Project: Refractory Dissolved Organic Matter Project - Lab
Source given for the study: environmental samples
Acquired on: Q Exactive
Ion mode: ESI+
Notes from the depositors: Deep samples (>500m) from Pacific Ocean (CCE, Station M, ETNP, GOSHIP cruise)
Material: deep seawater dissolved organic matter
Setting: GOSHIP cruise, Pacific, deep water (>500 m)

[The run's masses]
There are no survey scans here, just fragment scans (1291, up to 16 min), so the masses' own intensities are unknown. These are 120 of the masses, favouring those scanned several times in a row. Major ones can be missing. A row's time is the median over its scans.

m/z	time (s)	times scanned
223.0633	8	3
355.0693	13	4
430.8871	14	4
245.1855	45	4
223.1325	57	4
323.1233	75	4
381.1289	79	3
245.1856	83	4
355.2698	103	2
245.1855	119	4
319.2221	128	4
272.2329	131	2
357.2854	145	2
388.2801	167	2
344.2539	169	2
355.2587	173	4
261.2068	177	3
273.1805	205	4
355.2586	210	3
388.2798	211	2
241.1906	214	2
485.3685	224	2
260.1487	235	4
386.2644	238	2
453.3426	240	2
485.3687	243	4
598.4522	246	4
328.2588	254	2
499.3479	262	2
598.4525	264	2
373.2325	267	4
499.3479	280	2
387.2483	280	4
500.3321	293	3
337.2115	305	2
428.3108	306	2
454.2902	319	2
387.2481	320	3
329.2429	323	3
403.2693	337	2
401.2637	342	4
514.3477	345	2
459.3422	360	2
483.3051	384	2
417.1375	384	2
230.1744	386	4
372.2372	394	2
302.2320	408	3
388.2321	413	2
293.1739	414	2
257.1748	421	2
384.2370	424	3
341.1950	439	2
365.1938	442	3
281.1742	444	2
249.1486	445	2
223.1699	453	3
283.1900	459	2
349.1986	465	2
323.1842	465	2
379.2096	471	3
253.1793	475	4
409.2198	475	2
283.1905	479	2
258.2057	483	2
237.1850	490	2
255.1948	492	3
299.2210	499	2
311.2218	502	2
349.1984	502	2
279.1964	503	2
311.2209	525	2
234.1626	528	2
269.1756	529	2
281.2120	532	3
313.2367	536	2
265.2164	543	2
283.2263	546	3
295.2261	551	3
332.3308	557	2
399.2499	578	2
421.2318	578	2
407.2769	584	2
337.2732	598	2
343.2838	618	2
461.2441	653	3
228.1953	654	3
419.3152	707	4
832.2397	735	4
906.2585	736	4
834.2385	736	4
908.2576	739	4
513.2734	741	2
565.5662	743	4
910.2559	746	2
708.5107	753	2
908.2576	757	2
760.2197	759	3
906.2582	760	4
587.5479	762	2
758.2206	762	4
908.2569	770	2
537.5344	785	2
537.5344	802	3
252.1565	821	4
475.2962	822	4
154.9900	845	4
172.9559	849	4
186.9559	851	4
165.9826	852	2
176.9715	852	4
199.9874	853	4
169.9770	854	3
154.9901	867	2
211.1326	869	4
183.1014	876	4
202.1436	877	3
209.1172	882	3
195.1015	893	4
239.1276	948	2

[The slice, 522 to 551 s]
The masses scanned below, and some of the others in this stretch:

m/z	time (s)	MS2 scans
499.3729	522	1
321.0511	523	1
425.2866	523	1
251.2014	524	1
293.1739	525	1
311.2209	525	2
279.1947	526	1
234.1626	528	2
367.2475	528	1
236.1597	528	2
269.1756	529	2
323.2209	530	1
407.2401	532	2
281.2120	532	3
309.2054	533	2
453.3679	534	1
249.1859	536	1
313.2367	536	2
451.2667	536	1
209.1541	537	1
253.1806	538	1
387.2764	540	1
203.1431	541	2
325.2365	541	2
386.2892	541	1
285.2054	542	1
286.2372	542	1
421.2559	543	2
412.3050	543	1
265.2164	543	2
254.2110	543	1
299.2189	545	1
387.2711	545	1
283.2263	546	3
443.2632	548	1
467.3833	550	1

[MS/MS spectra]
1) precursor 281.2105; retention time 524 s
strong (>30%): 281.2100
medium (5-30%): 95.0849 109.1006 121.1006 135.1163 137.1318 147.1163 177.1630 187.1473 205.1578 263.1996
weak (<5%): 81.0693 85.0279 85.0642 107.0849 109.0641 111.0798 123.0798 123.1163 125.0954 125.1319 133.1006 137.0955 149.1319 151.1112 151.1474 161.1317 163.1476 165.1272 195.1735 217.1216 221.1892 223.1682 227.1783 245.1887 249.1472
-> Ion formula C17H29O3+; adduct and structure open. (p = 0.99).
Fragment ions:
- 81.0693 = C6H9+
- 85.0279 = C4H5O2+
- 85.0642 = C5H9O+
- 95.0849 = C7H11+
- 107.0849 = C8H11+
- 109.0641 = C7H9O+
- 109.1006 = C8H13+
- 111.0798 = C7H11O+
- 121.1006 = C9H13+
- 123.0798 = C8H11O+
- 123.1163 = C9H15+
- 125.0954 = C8H13O+
- 125.1319 = C9H17+
- 133.1006 = C10H13+
- 135.1163 = C10H15+
- 137.0955 = C9H13O+
- 137.1318 = C10H17+
- 147.1163 = C11H15+
- 149.1319 = C11H17+
- 151.1112 = C10H15O+
- 151.1474 = C11H19+
- 161.1317 = C12H17+
- 163.1476 = C12H19+
- 165.1272 = C11H17O+
- 177.1630 = C13H21+
- 187.1473 = C14H19+
- 195.1735 = C13H23O+
- 205.1578 = C14H21O+
- 221.1892 = C15H25O+
- 223.1682 = C14H23O2+
- 227.1783 = C17H23+
- 245.1887 = C17H25O+
- 263.1996 = C17H27O2+
- 281.2100 = precursor

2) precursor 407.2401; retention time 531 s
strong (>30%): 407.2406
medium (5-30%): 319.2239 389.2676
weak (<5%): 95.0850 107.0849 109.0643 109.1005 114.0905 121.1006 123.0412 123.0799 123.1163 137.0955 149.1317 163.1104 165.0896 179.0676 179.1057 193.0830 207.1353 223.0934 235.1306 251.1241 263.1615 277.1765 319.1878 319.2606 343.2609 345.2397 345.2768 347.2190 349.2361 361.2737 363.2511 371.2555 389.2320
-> Ion C21H36NaO6+, likely [M+Na]+ of C21H36O6; structure open. (p = 0.81).
Fragment ions:
- 95.0850 = C7H11+
- 107.0849 = C8H11+
- 109.0643 = C7H9O+
- 109.1005 = C8H13+
- 121.1006 = C9H13+
- 123.0412 = C5H8NaO2+
- 123.0799 = C8H11O+
- 123.1163 = C9H15+
- 137.0955 = C9H13O+
- 149.1317 = C11H17+
- 163.1104 = C11H15O+
- 165.0896 = C10H13O2+
- 179.0676 = C8H12NaO3+
- 179.1057 = C11H15O2+
- 193.0830 = C9H14NaO3+
- 207.1353 = C11H20NaO2+
- 223.0934 = C10H16NaO4+
- 251.1241 = C12H20NaO4+
- 263.1615 = C14H24NaO3+
- 277.1765 = C15H26NaO3+
- 319.2239 = C18H32NaO3+
- 345.2397 = C20H34NaO3+
- 347.2190 = C19H32NaO4+
- 349.2361 = C21H33O4+
- 407.2406 = precursor

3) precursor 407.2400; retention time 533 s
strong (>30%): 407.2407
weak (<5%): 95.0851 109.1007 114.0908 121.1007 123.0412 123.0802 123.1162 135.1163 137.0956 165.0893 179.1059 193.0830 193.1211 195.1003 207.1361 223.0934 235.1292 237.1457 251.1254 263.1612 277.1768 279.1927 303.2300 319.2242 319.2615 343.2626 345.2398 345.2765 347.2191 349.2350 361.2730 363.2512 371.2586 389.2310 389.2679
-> Ion C21H36NaO6+, likely [M+Na]+ of C21H36O6; structure open. (p = 0.80).
Fragment ions:
- 95.0851 = C7H11+
- 109.1007 = C8H13+
- 121.1007 = C9H13+
- 123.0412 = C5H8NaO2+
- 123.0802 = C8H11O+
- 123.1162 = C9H15+
- 135.1163 = C10H15+
- 137.0956 = C9H13O+
- 179.1059 = C11H15O2+
- 193.0830 = C9H14NaO3+
- 193.1211 = C12H17O2+
- 195.1003 = C11H15O3+
- 207.1361 = C13H19O2+
- 223.0934 = C10H16NaO4+
- 235.1292 = C12H20NaO3+
- 237.1457 = C12H22NaO3+
- 251.1254 = C12H20NaO4+
- 263.1612 = C14H24NaO3+
- 277.1768 = C15H26NaO3+
- 279.1927 = C15H28NaO3+
- 303.2300 = C20H31O2+
- 345.2398 = C20H34NaO3+
- 407.2407 = precursor

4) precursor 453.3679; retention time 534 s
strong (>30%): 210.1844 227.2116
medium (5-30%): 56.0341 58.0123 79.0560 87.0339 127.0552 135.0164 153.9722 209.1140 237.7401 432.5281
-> Tentative composition C26H49N2O4+. A better scan would help confirm this. (p = 0.84).
Fragment ions:
- 210.1844 = C13H24NO+
- 227.2116 = C13H27N2O+

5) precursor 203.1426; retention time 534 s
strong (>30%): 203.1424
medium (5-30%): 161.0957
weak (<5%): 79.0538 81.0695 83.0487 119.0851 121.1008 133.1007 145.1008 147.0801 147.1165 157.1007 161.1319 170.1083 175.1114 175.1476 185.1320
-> Ion formula C14H19O+; adduct and structure open. (p = 1.00).
Fragment ions:
- 79.0538 = C6H7+
- 81.0695 = C6H9+
- 83.0487 = C5H7O+
- 119.0851 = C9H11+
- 121.1008 = C9H13+
- 133.1007 = C10H13+
- 145.1008 = C11H13+
- 147.0801 = C10H11O+
- 147.1165 = C11H15+
- 157.1007 = C12H13+
- 161.0957 = C11H13O+
- 161.1319 = C12H17+
- 175.1114 = C12H15O+
- 175.1476 = C13H19+
- 185.1320 = C14H17+
- 203.1424 = precursor

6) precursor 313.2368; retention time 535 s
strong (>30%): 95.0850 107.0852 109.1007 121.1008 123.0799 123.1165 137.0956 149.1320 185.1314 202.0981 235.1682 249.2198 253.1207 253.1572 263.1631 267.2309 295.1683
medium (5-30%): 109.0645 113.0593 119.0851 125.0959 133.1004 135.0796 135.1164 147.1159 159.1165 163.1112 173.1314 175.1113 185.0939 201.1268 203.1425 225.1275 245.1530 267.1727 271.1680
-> Tentative composition C18H33O4+. (p = 0.80).
Fragment ions:
- 95.0850 = C7H11+
- 107.0852 = C8H11+
- 109.0645 = C7H9O+
- 109.1007 = C8H13+
- 113.0593 = C6H9O2+
- 119.0851 = C9H11+
- 121.1008 = C9H13+
- 123.0799 = C8H11O+
- 123.1165 = C9H15+
- 125.0959 = C8H13O+
- 133.1004 = C10H13+
- 135.0796 = C9H11O+
- 135.1164 = C10H15+
- 137.0956 = C9H13O+
- 147.1159 = C11H15+
- 149.1320 = C11H17+
- 159.1165 = C12H15+
- 163.1112 = C11H15O+
- 235.1682 = C15H23O2+
- 249.2198 = C17H29O+
- 267.2309 = C17H31O2+

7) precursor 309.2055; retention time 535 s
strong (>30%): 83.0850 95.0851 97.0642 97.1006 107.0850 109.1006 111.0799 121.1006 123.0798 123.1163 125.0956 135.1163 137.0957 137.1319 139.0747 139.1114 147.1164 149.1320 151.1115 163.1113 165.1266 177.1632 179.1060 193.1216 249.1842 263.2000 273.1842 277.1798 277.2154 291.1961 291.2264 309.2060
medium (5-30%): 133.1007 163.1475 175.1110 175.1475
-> Ion formula C18H29O4+; adduct and structure open. (p = 0.95).
Fragment ions:
- 83.0850 = C6H11+
- 95.0851 = C7H11+
- 97.0642 = C6H9O+
- 97.1006 = C7H13+
- 107.0850 = C8H11+
- 109.1006 = C8H13+
- 111.0799 = C7H11O+
- 121.1006 = C9H13+
- 123.0798 = C8H11O+
- 123.1163 = C9H15+
- 125.0956 = C8H13O+
- 133.1007 = C10H13+
- 135.1163 = C10H15+
- 137.0957 = C9H13O+
- 137.1319 = C10H17+
- 139.0747 = C8H11O2+
- 139.1114 = C9H15O+
- 147.1164 = C11H15+
- 149.1320 = C11H17+
- 151.1115 = C10H15O+
- 163.1113 = C11H15O+
- 163.1475 = C12H19+
- 165.1266 = C11H17O+
- 175.1110 = C12H15O+
- 175.1475 = C13H19+
- 177.1632 = C13H21+
- 179.1060 = C11H15O2+
- 193.1216 = C12H17O2+
- 249.1842 = C16H25O2+
- 263.2000 = C17H27O2+
- 273.1842 = C18H25O2+
- 277.1798 = C17H25O3+
- 309.2060 = precursor

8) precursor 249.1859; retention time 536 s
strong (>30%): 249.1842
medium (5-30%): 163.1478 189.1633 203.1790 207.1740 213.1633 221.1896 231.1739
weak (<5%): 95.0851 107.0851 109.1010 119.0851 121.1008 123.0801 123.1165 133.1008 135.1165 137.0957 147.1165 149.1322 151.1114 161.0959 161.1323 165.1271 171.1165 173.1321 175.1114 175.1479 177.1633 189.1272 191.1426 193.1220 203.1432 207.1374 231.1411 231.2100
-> Ion C16H25O2+, likely [M+H]+ of C16H24O2; structure open. (p = 0.76).
Fragment ions:
- 95.0851 = C7H11+
- 107.0851 = C8H11+
- 109.1010 = C8H13+
- 119.0851 = C9H11+
- 121.1008 = C9H13+
- 123.0801 = C8H11O+
- 123.1165 = C9H15+
- 133.1008 = C10H13+
- 135.1165 = C10H15+
- 137.0957 = C9H13O+
- 147.1165 = C11H15+
- 149.1322 = C11H17+
- 151.1114 = C10H15O+
- 161.0959 = C11H13O+
- 161.1323 = C12H17+
- 163.1478 = C12H19+
- 165.1271 = C11H17O+
- 171.1165 = C13H15+
- 173.1321 = C13H17+
- 175.1114 = C12H15O+
- 175.1479 = C13H19+
- 177.1633 = C13H21+
- 189.1272 = C13H17O+
- 189.1633 = C14H21+
- 191.1426 = C13H19O+
- 193.1220 = C12H17O2+
- 203.1790 = C15H23+
- 207.1374 = C13H19O2+
- 207.1740 = C14H23O+
- 213.1633 = C16H21+
- 221.1896 = C15H25O+
- 231.1739 = C16H23O+
- 249.1842 = precursor

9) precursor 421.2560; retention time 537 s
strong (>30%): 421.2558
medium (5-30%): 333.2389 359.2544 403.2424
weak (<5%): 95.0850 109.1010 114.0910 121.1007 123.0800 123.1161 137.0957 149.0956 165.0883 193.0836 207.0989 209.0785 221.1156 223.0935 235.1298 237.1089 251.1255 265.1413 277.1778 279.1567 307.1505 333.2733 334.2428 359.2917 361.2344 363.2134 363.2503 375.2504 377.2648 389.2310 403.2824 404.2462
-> Ion C22H38NaO6+, likely [M+Na]+ of C22H38O6; structure open. A better scan would help confirm this. (p = 0.78).
Fragment ions:
- 95.0850 = C7H11+
- 109.1010 = C8H13+
- 121.1007 = C9H13+
- 123.0800 = C8H11O+
- 123.1161 = C9H15+
- 137.0957 = C9H13O+
- 149.0956 = C10H13O+
- 165.0883 = C8H14NaO2+
- 193.0836 = C9H14NaO3+
- 207.0989 = C10H16NaO3+
- 209.0785 = C9H14NaO4+
- 221.1156 = C13H17O3+
- 223.0935 = C10H16NaO4+
- 235.1298 = C12H20NaO3+
- 237.1089 = C11H18NaO4+
- 265.1413 = C15H21O4+
- 277.1778 = C17H25O3+
- 279.1567 = C14H24NaO4+
- 307.1505 = C15H24NaO5+
- 333.2389 = C19H34NaO3+
- 359.2544 = C21H36NaO3+
- 361.2344 = C20H34NaO4+
- 363.2134 = C19H32NaO5+
- 375.2504 = C21H36NaO4+
- 377.2648 = C21H38NaO4+
- 403.2424 = C22H36NaO5+
- 421.2558 = precursor

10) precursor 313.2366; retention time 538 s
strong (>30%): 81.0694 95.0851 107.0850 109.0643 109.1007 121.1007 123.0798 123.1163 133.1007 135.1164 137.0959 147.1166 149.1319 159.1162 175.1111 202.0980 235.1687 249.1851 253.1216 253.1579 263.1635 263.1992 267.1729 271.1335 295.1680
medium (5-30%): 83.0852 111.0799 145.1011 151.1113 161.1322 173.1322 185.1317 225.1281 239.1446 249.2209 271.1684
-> Ion C18H33O4+, likely [M+H]+ of C18H32O4; structure open. (p = 0.85).
Fragment ions:
- 81.0694 = C6H9+
- 83.0852 = C6H11+
- 95.0851 = C7H11+
- 107.0850 = C8H11+
- 109.0643 = C7H9O+
- 109.1007 = C8H13+
- 111.0799 = C7H11O+
- 121.1007 = C9H13+
- 123.0798 = C8H11O+
- 123.1163 = C9H15+
- 133.1007 = C10H13+
- 135.1164 = C10H15+
- 137.0959 = C9H13O+
- 145.1011 = C11H13+
- 147.1166 = C11H15+
- 149.1319 = C11H17+
- 151.1113 = C10H15O+
- 159.1162 = C12H15+
- 161.1322 = C12H17+
- 235.1687 = C15H23O2+
- 249.2209 = C17H29O+
- 263.1992 = C17H27O2+

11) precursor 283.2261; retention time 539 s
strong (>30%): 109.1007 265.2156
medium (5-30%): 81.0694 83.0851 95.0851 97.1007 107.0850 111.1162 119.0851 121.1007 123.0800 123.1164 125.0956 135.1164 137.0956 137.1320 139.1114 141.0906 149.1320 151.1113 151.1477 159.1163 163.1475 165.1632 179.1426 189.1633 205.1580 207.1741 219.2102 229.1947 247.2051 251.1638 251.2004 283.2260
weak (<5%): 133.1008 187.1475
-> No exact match. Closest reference: FA 18:2;O ([M+H]+ 297.2424), shifted by -14.0157 (-CH2). (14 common, 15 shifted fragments) Likely C17H30O3, observed as [M+H]+. The link is tentative.
Fragment ions:
- 81.0694 = C6H9+
- 83.0851 = C6H11+
- 95.0851 = C7H11+
- 97.1007 = C7H13+
- 107.0850 = C8H11+
- 109.1007 = C8H13+
- 119.0851 = C9H11+
- 121.1007 = C9H13+
- 123.1164 = C9H15+
- 125.0956 = C8H13O+
- 133.1008 = C10H13+
- 135.1164 = C10H15+
- 137.0956 = C9H13O+
- 137.1320 = C10H17+
- 139.1114 = C9H15O+
- 141.0906 = C8H13O2+
- 149.1320 = C11H17+
- 151.1113 = C10H15O+
- 151.1477 = C11H19+
- 163.1475 = C12H19+
- 179.1426 = C12H19O+
- 187.1475 = C14H19+
- 219.2102 = C16H27+
- 229.1947 = C17H25+
- 247.2051 = C17H27O+
- 265.2156 = C17H29O2+
- 283.2260 = precursor

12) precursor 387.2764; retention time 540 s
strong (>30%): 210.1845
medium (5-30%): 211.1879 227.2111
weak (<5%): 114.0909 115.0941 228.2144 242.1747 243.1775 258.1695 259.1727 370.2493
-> Formula candidates: C20H40N2O3P+ 0.26. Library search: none.

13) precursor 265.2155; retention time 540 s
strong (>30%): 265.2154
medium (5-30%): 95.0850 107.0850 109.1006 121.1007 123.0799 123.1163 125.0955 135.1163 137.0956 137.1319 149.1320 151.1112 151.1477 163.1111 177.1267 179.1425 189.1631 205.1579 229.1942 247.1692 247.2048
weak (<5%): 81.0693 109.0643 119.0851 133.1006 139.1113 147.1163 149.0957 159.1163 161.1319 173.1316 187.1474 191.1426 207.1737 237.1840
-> Elutes with scan 11, and together they fit one molecule, C17H30O3, as [M+H]+ there and [M+H-H2O]+ here. The ion is then C17H29O2+.
Fragment ions:
- 81.0693 = C6H9+
- 95.0850 = C7H11+
- 107.0850 = C8H11+
- 109.0643 = C7H9O+
- 109.1006 = C8H13+
- 119.0851 = C9H11+
- 121.1007 = C9H13+
- 123.0799 = C8H11O+
- 123.1163 = C9H15+
- 125.0955 = C8H13O+
- 133.1006 = C10H13+
- 135.1163 = C10H15+
- 137.0956 = C9H13O+
- 137.1319 = C10H17+
- 139.1113 = C9H15O+
- 147.1163 = C11H15+
- 149.0957 = C10H13O+
- 149.1320 = C11H17+
- 151.1112 = C10H15O+
- 151.1477 = C11H19+
- 161.1319 = C12H17+
- 163.1111 = C11H15O+
- 177.1267 = C12H17O+
- 179.1425 = C12H19O+
- 187.1474 = C14H19+
- 189.1631 = C14H21+
- 191.1426 = C13H19O+
- 205.1579 = C14H21O+
- 207.1737 = C14H23O+
- 229.1942 = C17H25+
- 237.1840 = C15H25O2+
- 247.2048 = C17H27O+
- 265.2154 = precursor

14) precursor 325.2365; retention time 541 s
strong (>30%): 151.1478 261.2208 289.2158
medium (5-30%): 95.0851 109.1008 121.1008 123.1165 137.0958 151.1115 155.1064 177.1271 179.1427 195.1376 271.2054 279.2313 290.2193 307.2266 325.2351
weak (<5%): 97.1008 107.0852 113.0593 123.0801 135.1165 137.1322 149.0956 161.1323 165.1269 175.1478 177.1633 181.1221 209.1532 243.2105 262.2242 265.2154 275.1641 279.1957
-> Ion C19H33O4+, likely [M+H]+ of C19H32O4; structure open. (p = 0.91).
Fragment ions:
- 95.0851 = C7H11+
- 97.1008 = C7H13+
- 109.1008 = C8H13+
- 113.0593 = C6H9O2+
- 121.1008 = C9H13+
- 123.1165 = C9H15+
- 135.1165 = C10H15+
- 137.0958 = C9H13O+
- 137.1322 = C10H17+
- 151.1115 = C10H15O+
- 151.1478 = C11H19+
- 155.1064 = C9H15O2+
- 161.1323 = C12H17+
- 177.1271 = C12H17O+
- 179.1427 = C12H19O+
- 195.1376 = C12H19O2+
- 243.2105 = C18H27+
- 261.2208 = C18H29O+
- 271.2054 = C19H27O+
- 279.2313 = C18H31O2+
- 289.2158 = C19H29O2+
- 307.2266 = C19H31O3+
- 325.2351 = precursor

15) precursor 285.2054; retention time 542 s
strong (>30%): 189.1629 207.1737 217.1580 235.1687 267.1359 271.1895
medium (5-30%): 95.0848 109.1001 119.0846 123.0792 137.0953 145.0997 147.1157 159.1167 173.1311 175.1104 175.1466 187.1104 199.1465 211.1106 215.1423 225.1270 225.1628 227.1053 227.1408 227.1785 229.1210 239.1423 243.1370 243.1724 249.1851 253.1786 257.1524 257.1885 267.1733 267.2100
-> Ion formula C16H29O4+; adduct and structure open. (p = 0.91).
Fragment ions:
- 95.0848 = C7H11+
- 109.1001 = C8H13+
- 119.0846 = C9H11+
- 123.0792 = C8H11O+
- 137.0953 = C9H13O+
- 145.0997 = C11H13+
- 147.1157 = C11H15+
- 173.1311 = C13H17+
- 175.1466 = C13H19+
- 187.1104 = C13H15O+
- 189.1629 = C14H21+
- 199.1465 = C15H19+
- 207.1737 = C14H23O+
- 215.1423 = C15H19O+
- 217.1580 = C15H21O+
- 235.1687 = C15H23O2+
- 253.1786 = C15H25O3+
- 271.1895 = C15H27O4+

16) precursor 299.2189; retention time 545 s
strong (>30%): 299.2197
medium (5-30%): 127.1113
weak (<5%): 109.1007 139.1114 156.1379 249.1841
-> Ion C15H32NaO4+, likely [M+Na]+ of C15H32O4; structure open. Another ion of the same compound would help confirm this. (p = 0.92).
Fragment ions:
- 109.1007 = C8H13+
- 127.1113 = C8H15O+
- 139.1114 = C9H15O+
- 299.2197 = precursor

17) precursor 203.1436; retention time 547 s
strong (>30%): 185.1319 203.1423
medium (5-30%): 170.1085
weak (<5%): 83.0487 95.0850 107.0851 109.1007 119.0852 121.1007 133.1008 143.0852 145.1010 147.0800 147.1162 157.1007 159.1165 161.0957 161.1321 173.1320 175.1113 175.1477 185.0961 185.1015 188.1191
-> Ion C14H19O+, likely [M+H]+ of C14H18O; structure open. (p = 0.70).
Fragment ions:
- 157.1007 = C12H13+
- 159.1165 = C12H15+
- 161.0957 = C11H13O+
- 161.1321 = C12H17+
- 170.1085 = C13H14+•
- 185.1319 = C14H17+
- 203.1423 = precursor

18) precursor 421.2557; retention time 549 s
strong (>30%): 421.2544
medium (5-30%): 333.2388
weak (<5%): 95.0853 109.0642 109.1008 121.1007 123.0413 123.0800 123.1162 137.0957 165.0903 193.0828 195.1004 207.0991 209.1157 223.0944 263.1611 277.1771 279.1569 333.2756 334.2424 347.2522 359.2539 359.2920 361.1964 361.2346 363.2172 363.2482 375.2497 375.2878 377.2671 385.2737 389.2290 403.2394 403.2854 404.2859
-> Ion C22H38NaO6+, likely [M+Na]+ of C22H38O6; structure open. (p = 0.82).
Fragment ions:
- 95.0853 = C7H11+
- 109.0642 = C7H9O+
- 109.1008 = C8H13+
- 121.1007 = C9H13+
- 123.0413 = C5H8NaO2+
- 123.0800 = C8H11O+
- 123.1162 = C9H15+
- 137.0957 = C9H13O+
- 165.0903 = C10H13O2+
- 193.0828 = C9H14NaO3+
- 195.1004 = C11H15O3+
- 207.0991 = C10H16NaO3+
- 209.1157 = C12H17O3+
- 263.1611 = C14H24NaO3+
- 277.1771 = C15H26NaO3+
- 279.1569 = C16H23O4+
- 333.2388 = C19H34NaO3+
- 333.2756 = C20H38NaO2+
- 359.2539 = C21H36NaO3+
- 361.1964 = C19H30NaO5+
- 361.2346 = C20H34NaO4+
- 363.2482 = C20H36NaO4+
- 375.2497 = C21H36NaO4+
- 389.2290 = C21H34NaO5+
- 421.2544 = precursor

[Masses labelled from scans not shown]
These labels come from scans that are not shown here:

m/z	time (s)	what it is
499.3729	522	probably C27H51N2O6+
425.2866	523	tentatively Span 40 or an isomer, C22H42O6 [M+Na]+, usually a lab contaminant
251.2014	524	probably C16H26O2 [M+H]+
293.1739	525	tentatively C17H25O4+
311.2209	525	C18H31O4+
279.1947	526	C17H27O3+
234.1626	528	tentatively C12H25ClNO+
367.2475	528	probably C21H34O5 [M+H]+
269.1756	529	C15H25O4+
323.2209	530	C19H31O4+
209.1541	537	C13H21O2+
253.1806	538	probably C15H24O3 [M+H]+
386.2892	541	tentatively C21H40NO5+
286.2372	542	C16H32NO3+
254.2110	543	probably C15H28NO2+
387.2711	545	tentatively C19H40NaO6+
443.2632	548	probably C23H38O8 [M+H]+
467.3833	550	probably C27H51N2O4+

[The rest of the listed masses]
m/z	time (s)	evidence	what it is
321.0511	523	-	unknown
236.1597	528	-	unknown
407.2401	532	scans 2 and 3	probably C21H36O6 [M+Na]+
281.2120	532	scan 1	C17H29O3+
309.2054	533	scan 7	C18H29O4+
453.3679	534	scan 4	tentatively C26H49N2O4+
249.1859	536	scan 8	probably C16H24O2 [M+H]+
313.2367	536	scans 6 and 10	probably C18H32O4 [M+H]+
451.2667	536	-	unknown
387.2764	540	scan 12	unknown
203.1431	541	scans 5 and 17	probably C14H18O [M+H]+
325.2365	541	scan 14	probably C19H32O4 [M+H]+
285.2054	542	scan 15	C16H29O4+
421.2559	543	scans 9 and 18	probably C22H38O6 [M+Na]+
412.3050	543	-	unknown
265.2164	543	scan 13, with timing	probably [M+H-H2O]+ of the molecule that gives 283.2263 (C17H30O3)
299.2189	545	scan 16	probably C15H32O4 [M+Na]+
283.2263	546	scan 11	probably C17H30O3 [M+H]+

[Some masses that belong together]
- At 546 s, 2 masses probably come from one molecule, C17H30O3: 283.2263 [M+H]+ and 265.2164 [M+H-H2O]+.